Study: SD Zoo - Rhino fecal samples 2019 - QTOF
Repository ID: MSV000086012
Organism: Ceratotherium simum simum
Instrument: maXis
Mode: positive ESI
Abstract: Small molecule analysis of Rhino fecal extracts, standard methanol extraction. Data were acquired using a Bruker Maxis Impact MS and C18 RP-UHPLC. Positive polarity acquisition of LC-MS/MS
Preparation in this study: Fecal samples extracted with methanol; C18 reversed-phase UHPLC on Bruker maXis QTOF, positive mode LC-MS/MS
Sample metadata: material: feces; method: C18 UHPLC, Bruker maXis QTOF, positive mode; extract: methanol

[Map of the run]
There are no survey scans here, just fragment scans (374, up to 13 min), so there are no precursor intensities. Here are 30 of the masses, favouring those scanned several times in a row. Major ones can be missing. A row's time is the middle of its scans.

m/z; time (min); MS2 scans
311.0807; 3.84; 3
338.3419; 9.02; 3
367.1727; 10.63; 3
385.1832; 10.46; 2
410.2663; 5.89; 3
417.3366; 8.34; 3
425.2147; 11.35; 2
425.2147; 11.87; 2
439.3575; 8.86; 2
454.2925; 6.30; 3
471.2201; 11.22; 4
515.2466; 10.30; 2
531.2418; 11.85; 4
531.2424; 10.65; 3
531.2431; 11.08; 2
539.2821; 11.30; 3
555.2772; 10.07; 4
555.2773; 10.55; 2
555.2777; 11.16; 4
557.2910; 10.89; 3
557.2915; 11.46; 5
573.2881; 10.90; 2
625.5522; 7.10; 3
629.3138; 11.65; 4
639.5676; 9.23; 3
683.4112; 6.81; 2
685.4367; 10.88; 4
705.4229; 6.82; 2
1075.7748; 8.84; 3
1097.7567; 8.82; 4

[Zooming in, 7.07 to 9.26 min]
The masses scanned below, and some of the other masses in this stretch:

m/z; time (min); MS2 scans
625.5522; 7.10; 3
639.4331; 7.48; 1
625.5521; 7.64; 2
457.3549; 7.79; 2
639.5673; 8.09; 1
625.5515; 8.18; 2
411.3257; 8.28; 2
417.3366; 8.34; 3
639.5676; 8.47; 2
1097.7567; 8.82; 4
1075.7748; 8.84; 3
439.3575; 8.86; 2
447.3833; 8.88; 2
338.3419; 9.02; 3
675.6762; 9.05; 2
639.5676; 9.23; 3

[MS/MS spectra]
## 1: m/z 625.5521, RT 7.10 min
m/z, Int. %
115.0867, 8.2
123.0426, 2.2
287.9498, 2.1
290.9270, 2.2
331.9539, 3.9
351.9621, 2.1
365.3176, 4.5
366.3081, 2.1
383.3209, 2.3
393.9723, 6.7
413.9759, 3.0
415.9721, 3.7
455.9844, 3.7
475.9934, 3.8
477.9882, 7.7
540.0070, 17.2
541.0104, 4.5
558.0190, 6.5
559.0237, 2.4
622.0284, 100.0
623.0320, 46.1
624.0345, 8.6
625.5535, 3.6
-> Composition C37H73N2O5+; not identified further. Much of the strong signal is not assigned to this ion.

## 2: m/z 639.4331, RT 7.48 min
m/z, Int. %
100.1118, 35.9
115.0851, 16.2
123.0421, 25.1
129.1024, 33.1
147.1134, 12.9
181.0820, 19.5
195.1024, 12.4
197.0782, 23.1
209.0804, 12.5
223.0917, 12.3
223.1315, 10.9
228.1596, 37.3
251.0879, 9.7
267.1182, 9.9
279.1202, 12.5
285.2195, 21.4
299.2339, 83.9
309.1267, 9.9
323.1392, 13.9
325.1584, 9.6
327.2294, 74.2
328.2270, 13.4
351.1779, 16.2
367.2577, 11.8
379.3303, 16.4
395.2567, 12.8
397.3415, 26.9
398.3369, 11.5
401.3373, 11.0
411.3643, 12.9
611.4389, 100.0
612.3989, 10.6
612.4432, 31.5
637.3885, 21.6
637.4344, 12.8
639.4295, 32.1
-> Ion C33H59N4O8+, likely [M+H]+ of C33H58N4O8; structure open. (p = 0.76).
Assigned peaks: 639.4295: C33H59N4O8+ (precursor); 611.4389: C32H59N4O7+ (loss of CO); 401.3373: C22H45N2O4+; 398.3369: C22H44N3O3+; 397.3415: C23H45N2O3+; 379.3303: C23H43N2O2+; 367.2577: C20H35N2O4+; 351.1779: C17H25N3O5+•; 328.2270: C21H30NO2+; 327.2294: C20H29N3O+•; 325.1584: C24H21O+; 323.1392: C19H19N2O3+; 309.1267: C23H17O+; 299.2339: C16H31N2O3+; 285.2195: C18H27N3+•; 279.1202: C13H17N3O4+•; 251.0879: C8H15N2O7+; 228.1596: C12H22NO3+; 223.1315: C11H17N3O2+•; 147.1134: C6H15N2O2+; 129.1024: C6H13N2O+; 100.1118: C6H14N+

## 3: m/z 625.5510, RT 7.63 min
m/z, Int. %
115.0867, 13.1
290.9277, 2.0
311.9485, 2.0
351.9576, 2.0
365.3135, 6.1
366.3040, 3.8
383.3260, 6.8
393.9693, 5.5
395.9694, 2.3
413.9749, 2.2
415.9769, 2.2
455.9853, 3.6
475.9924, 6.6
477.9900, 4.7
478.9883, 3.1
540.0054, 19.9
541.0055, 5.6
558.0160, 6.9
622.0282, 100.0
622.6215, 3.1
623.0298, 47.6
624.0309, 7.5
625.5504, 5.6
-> Composition C37H73N2O5+; not identified further. Much of the strong signal is not assigned to this ion.

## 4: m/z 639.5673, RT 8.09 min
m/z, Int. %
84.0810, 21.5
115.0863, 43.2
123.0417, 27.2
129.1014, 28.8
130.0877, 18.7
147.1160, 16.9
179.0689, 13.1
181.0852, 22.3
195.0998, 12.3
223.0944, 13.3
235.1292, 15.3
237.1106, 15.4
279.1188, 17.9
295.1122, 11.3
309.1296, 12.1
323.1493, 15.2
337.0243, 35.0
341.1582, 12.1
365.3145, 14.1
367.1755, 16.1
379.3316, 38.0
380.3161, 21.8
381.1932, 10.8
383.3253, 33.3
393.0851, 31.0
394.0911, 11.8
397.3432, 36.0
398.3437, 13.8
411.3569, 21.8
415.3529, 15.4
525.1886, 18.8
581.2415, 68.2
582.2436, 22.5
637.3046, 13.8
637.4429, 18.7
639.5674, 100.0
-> Low-mass fragments fit 115.0863 C5H11N2O+, 84.0810 C5H10N+. No formula scored well. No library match.

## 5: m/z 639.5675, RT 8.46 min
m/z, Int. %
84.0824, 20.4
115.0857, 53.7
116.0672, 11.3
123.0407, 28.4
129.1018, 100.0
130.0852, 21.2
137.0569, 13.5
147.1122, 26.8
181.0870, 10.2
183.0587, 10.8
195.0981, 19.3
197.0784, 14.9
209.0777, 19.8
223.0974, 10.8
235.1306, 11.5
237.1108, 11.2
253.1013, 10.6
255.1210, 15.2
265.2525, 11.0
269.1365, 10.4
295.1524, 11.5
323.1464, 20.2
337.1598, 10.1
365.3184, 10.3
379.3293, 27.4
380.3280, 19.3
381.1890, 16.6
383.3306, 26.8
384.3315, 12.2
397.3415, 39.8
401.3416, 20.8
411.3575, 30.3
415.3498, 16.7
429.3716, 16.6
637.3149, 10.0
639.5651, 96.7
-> Ion formula probably C38H75N2O5+. (p = 0.59).
Structure candidates for C38H74N2O5 [M+H]+, most likely first: CCCCCCCCCCCCCCC(=O)OC(CCCCCCCCC)CCCCCCCC(=O)NC(CCCN)C(=O)O (0.15); CCCCCCCCCCCCCC(=O)OC(CCCCCCCCCC)CCCCCCCC(=O)NC(CCCN)C(=O)O (0.08); not listed (0.77)
Assigned peaks: 639.5651: C38H75N2O5+ (precursor); 411.3575: C24H47N2O3+; 397.3415: C23H45N2O3+; 265.2525: C18H33O+; 147.1122: C6H15N2O2+; 130.0852: C6H12NO2+; 129.1018: C6H13N2O+; 115.0857: C5H11N2O+

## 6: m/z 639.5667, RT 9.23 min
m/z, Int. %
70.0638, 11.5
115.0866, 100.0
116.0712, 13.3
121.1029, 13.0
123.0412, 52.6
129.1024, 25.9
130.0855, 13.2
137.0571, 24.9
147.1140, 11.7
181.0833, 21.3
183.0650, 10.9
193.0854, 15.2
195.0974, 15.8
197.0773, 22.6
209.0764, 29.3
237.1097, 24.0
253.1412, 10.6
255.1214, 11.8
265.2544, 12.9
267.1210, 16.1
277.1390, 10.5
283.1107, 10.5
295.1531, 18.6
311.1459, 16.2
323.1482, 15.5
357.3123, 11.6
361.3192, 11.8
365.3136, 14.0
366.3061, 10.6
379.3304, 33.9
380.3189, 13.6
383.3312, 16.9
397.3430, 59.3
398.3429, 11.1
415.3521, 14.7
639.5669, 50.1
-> Ion formula probably C38H75N2O5+.

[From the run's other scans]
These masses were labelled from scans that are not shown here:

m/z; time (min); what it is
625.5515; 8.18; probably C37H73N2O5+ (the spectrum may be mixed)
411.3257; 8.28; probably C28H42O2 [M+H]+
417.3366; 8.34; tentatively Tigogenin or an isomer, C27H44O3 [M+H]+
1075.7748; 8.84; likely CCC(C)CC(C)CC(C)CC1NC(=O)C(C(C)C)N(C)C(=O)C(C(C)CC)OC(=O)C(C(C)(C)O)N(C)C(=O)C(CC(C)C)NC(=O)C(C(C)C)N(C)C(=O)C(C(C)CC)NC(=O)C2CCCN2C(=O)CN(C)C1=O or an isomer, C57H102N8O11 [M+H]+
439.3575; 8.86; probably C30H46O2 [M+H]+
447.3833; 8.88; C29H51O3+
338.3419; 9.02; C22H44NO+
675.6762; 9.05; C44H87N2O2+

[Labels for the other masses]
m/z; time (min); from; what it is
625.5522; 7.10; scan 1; probably C37H73N2O5+ (the spectrum may be mixed)
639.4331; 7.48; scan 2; probably C33H58N4O8 [M+H]+
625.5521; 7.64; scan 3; probably C37H73N2O5+ (the spectrum may be mixed)
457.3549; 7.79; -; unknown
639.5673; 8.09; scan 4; unknown
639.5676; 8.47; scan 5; tentatively C38H75N2O5+
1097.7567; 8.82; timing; probably [M+Na]+ of the molecule that gives 1075.7748 (C57H102N8O11)
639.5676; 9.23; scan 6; tentatively C38H75N2O5+

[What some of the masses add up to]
- At 8.84 min, 2 masses probably come from one molecule, likely CCC(C)CC(C)CC(C)CC1NC(=O)C(C(C)C)N(C)C(=O)C(C(C)CC)OC(=O)C(C(C)(C)O)N(C)C(=O)C(CC(C)C)NC(=O)C(C(C)C)N(C)C(=O)C(C(C)CC)NC(=O)C2CCCN2C(=O)CN(C)C1=O or an isomer (C57H102N8O11): 1075.7748 [M+H]+ and 1097.7567 [M+Na]+.